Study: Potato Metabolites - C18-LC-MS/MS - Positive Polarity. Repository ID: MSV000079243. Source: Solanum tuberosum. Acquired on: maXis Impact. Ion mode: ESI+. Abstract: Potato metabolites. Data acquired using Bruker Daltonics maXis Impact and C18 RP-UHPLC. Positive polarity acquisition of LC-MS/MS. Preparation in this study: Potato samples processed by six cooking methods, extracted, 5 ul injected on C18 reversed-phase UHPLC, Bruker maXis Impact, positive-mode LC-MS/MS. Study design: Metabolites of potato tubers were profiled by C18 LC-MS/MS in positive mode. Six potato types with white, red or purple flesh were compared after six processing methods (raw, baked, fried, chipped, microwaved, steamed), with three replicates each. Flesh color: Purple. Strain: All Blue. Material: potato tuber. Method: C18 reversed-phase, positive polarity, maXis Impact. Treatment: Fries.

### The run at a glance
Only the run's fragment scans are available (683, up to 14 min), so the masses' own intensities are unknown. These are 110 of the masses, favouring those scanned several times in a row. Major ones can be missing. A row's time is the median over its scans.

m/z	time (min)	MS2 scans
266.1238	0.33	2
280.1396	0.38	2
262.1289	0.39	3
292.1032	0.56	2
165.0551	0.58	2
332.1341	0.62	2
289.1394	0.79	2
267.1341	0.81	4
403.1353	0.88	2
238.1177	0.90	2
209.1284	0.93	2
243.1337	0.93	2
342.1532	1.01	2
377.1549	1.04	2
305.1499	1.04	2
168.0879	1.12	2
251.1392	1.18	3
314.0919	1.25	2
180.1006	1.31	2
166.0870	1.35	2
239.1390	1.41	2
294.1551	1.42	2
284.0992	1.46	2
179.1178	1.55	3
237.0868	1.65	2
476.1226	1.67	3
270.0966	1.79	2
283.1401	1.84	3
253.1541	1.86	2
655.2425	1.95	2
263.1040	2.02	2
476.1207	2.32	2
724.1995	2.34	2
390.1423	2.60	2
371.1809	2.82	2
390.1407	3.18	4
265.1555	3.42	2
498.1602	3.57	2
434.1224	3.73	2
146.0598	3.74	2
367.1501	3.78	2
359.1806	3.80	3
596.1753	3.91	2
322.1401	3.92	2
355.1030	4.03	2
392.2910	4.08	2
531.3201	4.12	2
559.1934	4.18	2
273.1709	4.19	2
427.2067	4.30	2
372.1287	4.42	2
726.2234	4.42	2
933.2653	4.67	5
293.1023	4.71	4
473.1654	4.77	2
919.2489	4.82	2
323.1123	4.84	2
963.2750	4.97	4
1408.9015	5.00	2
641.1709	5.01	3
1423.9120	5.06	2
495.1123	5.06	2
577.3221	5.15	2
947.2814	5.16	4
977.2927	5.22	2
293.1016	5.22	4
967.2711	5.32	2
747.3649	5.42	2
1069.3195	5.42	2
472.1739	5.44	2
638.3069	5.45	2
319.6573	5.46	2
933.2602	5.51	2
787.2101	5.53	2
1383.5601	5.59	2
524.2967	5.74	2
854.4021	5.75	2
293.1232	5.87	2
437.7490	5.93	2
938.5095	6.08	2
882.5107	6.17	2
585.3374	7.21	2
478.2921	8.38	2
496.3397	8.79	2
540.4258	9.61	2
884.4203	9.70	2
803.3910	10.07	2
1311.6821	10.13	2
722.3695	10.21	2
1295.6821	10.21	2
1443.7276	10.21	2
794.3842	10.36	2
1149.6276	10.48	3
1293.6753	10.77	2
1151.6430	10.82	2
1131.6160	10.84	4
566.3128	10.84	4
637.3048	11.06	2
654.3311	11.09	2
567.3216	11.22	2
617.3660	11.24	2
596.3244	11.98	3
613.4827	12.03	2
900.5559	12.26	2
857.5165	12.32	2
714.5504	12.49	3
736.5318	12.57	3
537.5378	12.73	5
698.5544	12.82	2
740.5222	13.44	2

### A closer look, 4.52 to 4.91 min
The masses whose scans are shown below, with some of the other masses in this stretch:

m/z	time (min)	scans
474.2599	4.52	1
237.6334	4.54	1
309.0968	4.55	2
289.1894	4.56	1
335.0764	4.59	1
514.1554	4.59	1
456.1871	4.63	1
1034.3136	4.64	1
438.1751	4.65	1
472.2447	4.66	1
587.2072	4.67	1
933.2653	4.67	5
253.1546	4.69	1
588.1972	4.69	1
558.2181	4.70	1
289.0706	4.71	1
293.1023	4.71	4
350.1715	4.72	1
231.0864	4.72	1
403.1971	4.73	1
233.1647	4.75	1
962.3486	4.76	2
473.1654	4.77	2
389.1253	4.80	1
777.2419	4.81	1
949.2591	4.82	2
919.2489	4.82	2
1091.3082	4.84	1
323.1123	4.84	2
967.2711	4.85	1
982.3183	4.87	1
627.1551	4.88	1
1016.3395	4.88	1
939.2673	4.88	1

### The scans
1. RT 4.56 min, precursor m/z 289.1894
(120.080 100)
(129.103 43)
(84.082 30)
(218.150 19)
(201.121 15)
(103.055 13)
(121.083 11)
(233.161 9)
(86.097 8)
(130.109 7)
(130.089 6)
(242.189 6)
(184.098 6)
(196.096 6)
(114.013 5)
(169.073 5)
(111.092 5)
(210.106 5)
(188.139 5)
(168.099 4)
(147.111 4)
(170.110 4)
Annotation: Fragments with one fitting formula: 129.103 C6H13N2O+, 86.097 C5H12N+, 84.082 C5H10N+. Commonly read as 84.082 (lysine or pipecolate immonium), though other structures fit. Formula candidates: C17H25N2O2+ 0.16.

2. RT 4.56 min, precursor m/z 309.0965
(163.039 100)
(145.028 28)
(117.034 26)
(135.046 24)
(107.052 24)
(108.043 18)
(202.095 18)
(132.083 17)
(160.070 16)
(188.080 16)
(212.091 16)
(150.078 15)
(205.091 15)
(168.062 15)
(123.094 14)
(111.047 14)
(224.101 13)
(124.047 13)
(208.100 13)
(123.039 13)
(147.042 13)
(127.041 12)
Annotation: Ion formula C15H17O7+; adduct and structure open. This scan alone may not settle the call. Much of the strong signal is not assigned to this ion.

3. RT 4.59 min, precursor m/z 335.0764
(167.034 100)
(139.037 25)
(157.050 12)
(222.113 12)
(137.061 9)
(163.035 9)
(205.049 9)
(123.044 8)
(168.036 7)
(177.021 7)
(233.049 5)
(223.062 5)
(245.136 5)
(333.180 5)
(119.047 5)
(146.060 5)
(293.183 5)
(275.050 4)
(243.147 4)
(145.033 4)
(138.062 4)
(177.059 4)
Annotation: Ion C16H15O8+, likely [M+H]+ of C16H14O8; structure open.
Peaks: 123.044 C7H7O2+; 137.061 C8H9O2+ (loss of C8H6O6); 157.050 C7H9O4+ (loss of C9H6O4); 167.034 C8H7O4+ (loss of C8H8O4); 205.049 C11H9O4+ (loss of C5H6O4)

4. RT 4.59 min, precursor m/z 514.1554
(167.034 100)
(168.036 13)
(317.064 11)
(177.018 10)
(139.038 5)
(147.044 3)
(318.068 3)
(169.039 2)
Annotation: Ion C22H28NO13+, likely [M+NH4]+ of C22H24O13; structure open.
Peaks: 139.038 C7H7O3+; 167.034 C8H7O4+; 177.018 C9H5O4+; 317.064 C16H13O7+ (loss of C6H15NO6)

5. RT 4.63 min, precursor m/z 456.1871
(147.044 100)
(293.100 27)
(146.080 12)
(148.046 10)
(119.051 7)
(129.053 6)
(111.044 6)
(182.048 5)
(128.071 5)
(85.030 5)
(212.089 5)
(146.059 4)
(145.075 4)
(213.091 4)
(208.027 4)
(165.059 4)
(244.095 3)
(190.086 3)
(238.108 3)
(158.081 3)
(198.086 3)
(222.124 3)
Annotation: Ion C21H30NO10+, likely [M+H]+ of C21H29NO10; structure open.
Peaks: 111.044 C6H7O2+; 128.071 C6H10NO2+; 146.059 C9H8NO+; 146.080 C6H12NO3+; 147.044 C9H7O2+; 213.091 C14H13O2+; 293.100 C15H17O6+ (loss of C6H13NO4)

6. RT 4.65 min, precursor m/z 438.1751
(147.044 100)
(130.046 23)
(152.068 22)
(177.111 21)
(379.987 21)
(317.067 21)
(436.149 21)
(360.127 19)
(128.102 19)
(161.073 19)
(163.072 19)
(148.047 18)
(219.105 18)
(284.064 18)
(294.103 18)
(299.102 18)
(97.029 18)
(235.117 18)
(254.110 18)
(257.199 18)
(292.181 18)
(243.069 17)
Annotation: Ion formula probably C21H28NO9+. This scan alone may not settle the call.
Peaks: 97.029 C5H5O2+; 147.044 C9H7O2+; 177.111 C8H17O4+; 235.117 C10H19O6+; 243.069 C7H15O9+ (loss of C14H13N); 360.127 C15H22NO9+ (loss of C6H6)

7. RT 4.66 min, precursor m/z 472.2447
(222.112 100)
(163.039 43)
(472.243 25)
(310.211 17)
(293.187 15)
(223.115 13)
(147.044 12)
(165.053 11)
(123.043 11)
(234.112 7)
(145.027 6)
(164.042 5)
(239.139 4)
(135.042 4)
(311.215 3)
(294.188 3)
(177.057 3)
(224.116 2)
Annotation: Tentatively O=C(C=Cc1ccc(O)c(O)c1)NCCCCNCCCNC(=O)CCc1ccc(O)c(O)c1 (C25H33N3O6, [M+H]+). Class: Phenols.
Peaks: 123.043 C7H7O2+; 145.027 C9H5O2+; 147.044 C9H7O2+; 163.039 C9H7O3+; 222.112 C12H16NO3+; 234.112 C13H16NO3+; 293.187 C16H25N2O3+ (loss of C9H9NO3); 310.211 C16H28N3O3+ (loss of C9H6O3); 472.243 C25H34N3O6+ precursor
Candidates for C25H33N3O6 [M+H]+, with the chance of each: O=C(C=Cc1ccc(O)c(O)c1)NCCCCNCCCNC(=O)CCc1ccc(O)c(O)c1 (0.61); other (0.39)

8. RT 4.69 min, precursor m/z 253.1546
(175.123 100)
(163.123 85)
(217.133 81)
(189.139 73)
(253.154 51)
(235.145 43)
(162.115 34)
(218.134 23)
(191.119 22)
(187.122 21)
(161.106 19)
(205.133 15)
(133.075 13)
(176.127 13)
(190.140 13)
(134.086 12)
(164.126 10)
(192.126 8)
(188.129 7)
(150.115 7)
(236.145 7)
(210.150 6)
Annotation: Ion C13H21N2O3+, likely [M+H]+ of C13H20N2O3; structure open.
Peaks: 133.075 C8H9N2+ (loss of C5H12O3); 161.106 C10H13N2+ (loss of C3H8O3); 163.123 C10H15N2+ (loss of C3H6O3); 175.123 C11H15N2+ (loss of C2H6O3); 187.122 C12H15N2+; 188.129 C9H18NO3+ (loss of C4H3N); 189.139 C12H17N2+ (loss of CH2O2 + H2O); 205.133 C12H17N2O+ (loss of CH4O2); 210.150 C12H20NO2+ (loss of HNCO); 217.133 C13H17N2O+ (loss of 2 H2O); 235.145 C13H19N2O2+ (loss of H2O); 253.154 C13H21N2O3+ precursor

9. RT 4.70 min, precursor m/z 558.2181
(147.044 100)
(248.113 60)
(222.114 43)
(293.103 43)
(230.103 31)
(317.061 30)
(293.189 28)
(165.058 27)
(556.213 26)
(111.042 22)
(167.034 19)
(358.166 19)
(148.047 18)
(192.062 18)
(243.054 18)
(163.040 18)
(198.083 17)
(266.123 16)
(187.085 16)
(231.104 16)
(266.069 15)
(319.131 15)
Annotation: Ion formula probably C25H36NO13+.
Peaks: 147.044 C9H7O2+; 163.040 C9H7O3+; 167.034 C8H7O4+; 222.114 C12H16NO3+; 230.103 C10H16NO5+; 248.113 C10H18NO6+; 266.123 C10H20NO7+; 293.103 C15H17O6+; 293.189 C21H25O+; 358.166 C20H24NO5+

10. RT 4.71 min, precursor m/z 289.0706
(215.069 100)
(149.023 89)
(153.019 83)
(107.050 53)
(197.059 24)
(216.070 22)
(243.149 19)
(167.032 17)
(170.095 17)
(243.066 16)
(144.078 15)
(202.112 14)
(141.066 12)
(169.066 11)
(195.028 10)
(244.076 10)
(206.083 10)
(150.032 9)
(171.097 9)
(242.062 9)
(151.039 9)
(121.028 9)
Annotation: Ion C15H13O6+, likely [M+H]+ of C15H12O6; structure open.
Peaks: 107.050 C7H7O+ (loss of C8H6O5); 121.028 C7H5O2+ (loss of C8H8O4); 149.023 C8H5O3+ (loss of C7H8O3); 151.039 C8H7O3+ (loss of C7H6O3); 153.019 C7H5O4+ (loss of C8H8O2); 167.032 C8H7O4+ (loss of C7H6O2); 195.028 C9H7O5+ (loss of C6H6O); 197.059 C13H9O2+ (loss of C2H4O4); 215.069 C13H11O3+ (loss of C2H2O3); 243.066 C14H11O4+ (loss of CH2O2)
Candidates for C15H12O6 [M+H]+, with the chance of each: Dihydrokaempferol, O=C1c2c(O)cc(O)cc2OC(c2ccc(O)cc2)C1O (0.22); 2-hydroxy-2,3-dihydrogenistein, O=C1c2c(O)cc(O)cc2OC(O)C1c1ccc(O)cc1 (0.04); other (0.74)

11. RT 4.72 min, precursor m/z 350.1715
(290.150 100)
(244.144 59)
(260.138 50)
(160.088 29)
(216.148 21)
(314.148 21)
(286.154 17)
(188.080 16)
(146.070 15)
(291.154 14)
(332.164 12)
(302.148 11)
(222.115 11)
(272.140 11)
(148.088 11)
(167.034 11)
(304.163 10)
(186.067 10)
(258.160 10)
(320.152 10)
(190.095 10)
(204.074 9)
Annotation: Ion C17H24N3O5+, likely [M+H]+ of C17H23N3O5; structure open.
Peaks: 146.070 C8H8N3+; 160.088 C9H10N3+ (loss of C8H14O5); 167.034 C8H7O4+ (loss of C9H17N3O); 188.080 C10H10N3O+ (loss of C7H14O4); 216.148 C13H18N3+ (loss of C4H6O5); 244.144 C14H18N3O+ (loss of C3H6O4); 258.160 C15H20N3O+ (loss of C2H4O4); 260.138 C14H18N3O2+ (loss of C3H6O3); 272.140 C15H18N3O2+ (loss of C2H6O3); 286.154 C16H20N3O2+ (loss of CH2O2 + H2O); 290.150 C15H20N3O3+ (loss of C2H4O2); 302.148 C16H20N3O3+ (loss of CH4O2); 304.163 C16H22N3O3+ (loss of CH2O2); 314.148 C17H20N3O3+ (loss of 2 H2O)

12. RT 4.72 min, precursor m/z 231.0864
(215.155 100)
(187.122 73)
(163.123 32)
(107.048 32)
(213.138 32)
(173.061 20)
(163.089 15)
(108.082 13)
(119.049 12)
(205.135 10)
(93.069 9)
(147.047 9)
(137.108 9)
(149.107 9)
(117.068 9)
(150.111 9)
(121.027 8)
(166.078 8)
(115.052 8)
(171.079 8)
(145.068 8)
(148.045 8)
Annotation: Fragments with one fitting formula: 108.082 C7H10N+.

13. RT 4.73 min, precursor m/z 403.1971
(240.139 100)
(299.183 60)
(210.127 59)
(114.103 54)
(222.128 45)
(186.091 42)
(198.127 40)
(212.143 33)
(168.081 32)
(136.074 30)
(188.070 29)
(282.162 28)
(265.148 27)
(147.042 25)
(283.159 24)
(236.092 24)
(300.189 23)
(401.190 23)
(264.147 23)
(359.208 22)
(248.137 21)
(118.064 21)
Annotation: Losses from the precursor: CO2 to 359.208. Formula candidates: C20H27N4O5+ 0.24.

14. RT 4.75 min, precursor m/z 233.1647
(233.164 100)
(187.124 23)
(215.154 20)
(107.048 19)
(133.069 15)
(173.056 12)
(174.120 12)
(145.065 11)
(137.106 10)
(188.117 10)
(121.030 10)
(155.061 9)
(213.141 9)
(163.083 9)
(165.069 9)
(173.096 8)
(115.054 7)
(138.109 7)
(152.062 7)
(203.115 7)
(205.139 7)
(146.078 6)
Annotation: Ion formula probably C14H21N2O+.

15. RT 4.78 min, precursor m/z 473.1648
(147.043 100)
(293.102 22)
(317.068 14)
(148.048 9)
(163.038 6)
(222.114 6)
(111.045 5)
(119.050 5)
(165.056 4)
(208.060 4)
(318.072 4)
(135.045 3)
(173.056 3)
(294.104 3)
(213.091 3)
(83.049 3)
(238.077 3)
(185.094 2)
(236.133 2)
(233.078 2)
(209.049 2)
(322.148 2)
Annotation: Ion C21H29O12+, likely [M+H]+ of C21H28O12; structure open.
Peaks: 119.050 C8H7O+; 147.043 C9H7O2+; 163.038 C9H7O3+; 165.056 C9H9O3+; 293.102 C15H17O6+ (loss of C6H12O6)
Candidates for C21H28O12 [M+H]+, with the chance of each: CC1OC(OCC2OC(O)C(O)C(O)C2O)C(O)C(O)C1OC(=O)C=Cc1ccc(O)cc1 (in silico) (0.10); CC1OC(OCC2OC(O)C(O)C(O)C2O)C(OC(=O)C=Cc2ccc(O)cc2)C(O)C1O (in silico) (0.05); other (0.85)

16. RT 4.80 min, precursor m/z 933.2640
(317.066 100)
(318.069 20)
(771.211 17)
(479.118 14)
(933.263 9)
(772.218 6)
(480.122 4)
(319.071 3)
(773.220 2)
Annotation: [M]+ of Petunidin-3-coumaroyl rutinoside-5-glucoside (C43H49O23); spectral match. COc1cc(-c2[o+]c3cc(O)cc(OC4OC(CO)C(O)C(O)C4O)c3cc2OC2OC(COC3OC(C)C(OC(=O)C=Cc4ccc(O)cc4)C(O)C3O)C(O)C(O)C2O)cc(O)c1O A positional isomer or stereoisomer could give the same spectrum. Class: Phenylpropanoids and polyketides > Flavonoids.
Peaks: 317.066 C16H13O7+; 479.118 C22H23O12+; 771.211 C37H39O18+ (loss of C6H10O5); 933.263 C43H49O23+ precursor

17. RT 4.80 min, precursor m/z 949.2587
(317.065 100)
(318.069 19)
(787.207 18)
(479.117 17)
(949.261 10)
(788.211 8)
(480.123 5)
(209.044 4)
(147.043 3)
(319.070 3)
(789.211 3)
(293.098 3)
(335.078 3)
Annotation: Tentatively COc1cc(-c2[o+]c3cc(O)cc(OC4OC(CO)C(O)C(O)C4O)c3cc2OC2OC(COC3OC(C)C(OC(=O)C=Cc4ccc(O)c(O)c4)C(O)C3O)C(O)C(O)C2O)cc(O)c1O or a related isomer (C43H49O24, [M]+). Class: Flavonoids.
Peaks: 317.065 C16H13O7+; 479.117 C22H23O12+; 787.207 C37H39O19+ (loss of C6H10O5); 949.261 C43H49O24+ precursor
Candidates for C43H49O24 [M]+, with the chance of each: COc1cc(-c2[o+]c3cc(O)cc(OC4OC(CO)C(O)C(O)C4O)c3cc2OC2OC(COC3OC(C)C(OC(=O)C=Cc4ccc(O)c(O)c4)C(O)C3O)C(O)C(O)C2O)cc(O)c1O (0.38); COc1cc(-c2[o+]c3cc(O)cc(OC4OC(CO)C(O)C(O)C4O)c3cc2OC2OC(COC3OC(C)C(O)C(O)C3O)C(O)C(OC(=O)C=Cc3ccc(O)c(O)c3)C2O)cc(O)c1O (0.06); other (0.56)

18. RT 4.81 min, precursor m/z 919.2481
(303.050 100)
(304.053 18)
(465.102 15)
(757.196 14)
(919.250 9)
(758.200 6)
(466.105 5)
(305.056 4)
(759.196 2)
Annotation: Tentatively Delphinidin-3-coumaroyl rutinoside-5-glucoside, CC1OC(OCC2OC(Oc3cc4c(OC5OC(CO)C(O)C(O)C5O)cc(O)cc4[o+]c3-c3cc(O)c(O)c(O)c3)C(O)C(O)C2O)C(O)C(O)C1OC(=O)C=Cc1ccc(O)cc1 or a related isomer (C42H47O23, [M]+). Class: Flavonoids.
Peaks: 303.050 C15H11O7+; 465.102 C21H21O12+; 757.196 C36H37O18+ (loss of C6H10O5); 919.250 C42H47O23+ precursor

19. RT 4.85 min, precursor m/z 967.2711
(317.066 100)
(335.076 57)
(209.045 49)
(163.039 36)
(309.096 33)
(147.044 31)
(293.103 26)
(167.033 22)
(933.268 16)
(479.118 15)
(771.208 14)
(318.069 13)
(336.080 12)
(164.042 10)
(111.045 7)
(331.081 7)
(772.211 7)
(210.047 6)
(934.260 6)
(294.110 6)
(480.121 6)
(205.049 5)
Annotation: Ion C43H51O25+, likely [M+H]+ of C43H50O25; structure open.
Peaks: 147.044 C9H7O2+; 163.039 C9H7O3+; 167.033 C8H7O4+; 205.049 C11H9O4+; 209.045 C10H9O5+; 293.103 C15H17O6+; 309.096 C15H17O7+; 317.066 C16H13O7+; 331.081 C17H15O7+; 335.076 C16H15O8+; 479.118 C22H23O12+; 771.208 C37H39O18+ (loss of C6H12O7)

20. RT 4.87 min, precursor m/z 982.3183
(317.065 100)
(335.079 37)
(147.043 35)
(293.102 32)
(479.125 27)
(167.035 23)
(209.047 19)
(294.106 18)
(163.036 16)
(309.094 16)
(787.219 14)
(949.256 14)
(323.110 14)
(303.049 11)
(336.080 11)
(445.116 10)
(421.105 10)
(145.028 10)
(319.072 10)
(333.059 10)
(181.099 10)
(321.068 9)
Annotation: Ion formula probably C44H56NO24+. Another ion of the same compound would help confirm this.
Peaks: 145.028 C9H5O2+; 147.043 C9H7O2+; 167.035 C8H7O4+; 293.102 C15H17O6+; 303.049 C15H11O7+; 309.094 C15H17O7+; 317.065 C16H13O7+; 323.110 C16H19O7+; 333.059 C16H13O8+; 421.105 C27H17O5+

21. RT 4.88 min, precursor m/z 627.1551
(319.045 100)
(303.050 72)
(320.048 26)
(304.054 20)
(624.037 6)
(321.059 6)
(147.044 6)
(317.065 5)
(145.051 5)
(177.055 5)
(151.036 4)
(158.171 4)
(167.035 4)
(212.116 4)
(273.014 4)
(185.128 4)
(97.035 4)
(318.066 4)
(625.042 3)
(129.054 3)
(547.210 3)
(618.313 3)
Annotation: Tentatively O=c1c(OC2OC(CO)C(OC3OC(CO)C(O)C(O)C3O)C(O)C2O)c(-c2ccc(O)c(O)c2)oc2cc(O)cc(O)c12 or a related isomer (C27H30O17, [M+H]+).
Peaks: 147.044 C9H7O2+; 177.055 C10H9O3+; 303.050 C15H11O7+; 317.065 C16H13O7+; 319.045 C15H11O8+; 321.059 C15H13O8+

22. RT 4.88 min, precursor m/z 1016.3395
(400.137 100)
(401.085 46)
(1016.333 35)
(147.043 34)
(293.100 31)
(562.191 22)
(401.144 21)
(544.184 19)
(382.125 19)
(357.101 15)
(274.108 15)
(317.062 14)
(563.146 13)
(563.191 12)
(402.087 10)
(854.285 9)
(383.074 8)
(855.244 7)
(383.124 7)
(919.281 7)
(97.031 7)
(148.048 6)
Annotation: Ion formula probably C48H58NO23+.
Peaks: 147.043 C9H7O2+; 274.108 C15H16NO4+; 293.100 C15H17O6+; 357.101 C12H21O12+; 383.074 C20H15O8+; 400.137 C21H22NO7+; 401.085 C20H17O9+; 401.144 C18H25O10+; 562.191 C27H32NO12+; 563.146 C19H31O19+; 563.191 C31H31O10+; 854.285 C42H48NO18+ (loss of C6H10O5); 855.244 C45H43O17+; 919.281 C43H51O22+ (loss of C5H7NO); 1016.333 C48H58NO23+ precursor

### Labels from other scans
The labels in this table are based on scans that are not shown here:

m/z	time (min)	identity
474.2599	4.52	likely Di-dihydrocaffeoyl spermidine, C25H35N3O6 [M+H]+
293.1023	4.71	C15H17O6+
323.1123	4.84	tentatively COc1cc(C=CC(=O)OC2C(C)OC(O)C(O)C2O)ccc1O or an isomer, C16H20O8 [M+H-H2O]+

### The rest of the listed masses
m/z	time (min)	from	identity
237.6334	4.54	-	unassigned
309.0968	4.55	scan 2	probably C15H17O7+ (the spectrum may be mixed)
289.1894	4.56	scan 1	unassigned
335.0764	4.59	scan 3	probably C16H14O8 [M+H]+
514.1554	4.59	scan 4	probably C22H24O13 [M+NH4]+
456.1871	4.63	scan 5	probably C21H29NO10 [M+H]+
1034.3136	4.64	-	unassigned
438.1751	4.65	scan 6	tentatively C21H28NO9+
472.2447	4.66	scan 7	tentatively O=C(C=Cc1ccc(O)c(O)c1)NCCCCNCCCNC(=O)CCc1ccc(O)c(O)c1, C25H33N3O6 [M+H]+
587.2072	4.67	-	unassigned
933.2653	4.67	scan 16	putatively Petunidin-3-coumaroyl rutinoside-5-glucoside or an isomer, C43H49O23 [M]+
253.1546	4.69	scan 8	probably C13H20N2O3 [M+H]+
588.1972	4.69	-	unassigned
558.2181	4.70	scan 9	tentatively C25H36NO13+
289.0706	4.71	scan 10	probably C15H12O6 [M+H]+
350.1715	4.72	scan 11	probably C17H23N3O5 [M+H]+
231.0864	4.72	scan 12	unassigned
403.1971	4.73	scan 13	unassigned
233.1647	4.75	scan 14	tentatively C14H21N2O+
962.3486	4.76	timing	probably [2M+NH4]+ of the molecule that gives 473.1654 (C21H28O12)
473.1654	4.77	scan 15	probably C21H28O12 [M+H]+
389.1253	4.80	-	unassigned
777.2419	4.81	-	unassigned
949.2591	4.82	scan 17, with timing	tentatively COc1cc(-c2[o+]c3cc(O)cc(OC4OC(CO)C(O)C(O)C4O)c3cc2OC2OC(COC3OC(C)C(OC(=O)C=Cc4ccc(O)c(O)c4)C(O)C3O)C(O)C(O)C2O)cc(O)c1O or an isomer, C43H49O24 [M]+, though it may just be [M+H-H2O]+ of the molecule that gives 967.2711 (C43H50O25)
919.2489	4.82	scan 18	tentatively Delphinidin-3-coumaroyl rutinoside-5-glucoside or an isomer, C42H47O23 [M]+
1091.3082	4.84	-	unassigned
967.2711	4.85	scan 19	probably C43H50O25 [M+H]+
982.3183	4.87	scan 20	tentatively C44H56NO24+
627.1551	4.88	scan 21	tentatively O=c1c(OC2OC(CO)C(OC3OC(CO)C(O)C(O)C3O)C(O)C2O)c(-c2ccc(O)c(O)c2)oc2cc(O)cc(O)c12 or an isomer, C27H30O17 [M+H]+
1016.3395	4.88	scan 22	tentatively C48H58NO23+
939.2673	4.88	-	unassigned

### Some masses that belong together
- At 4.77 min, 2 masses probably come from one molecule, C21H28O12: 473.1654 [M+H]+ and 962.3486 [2M+NH4]+.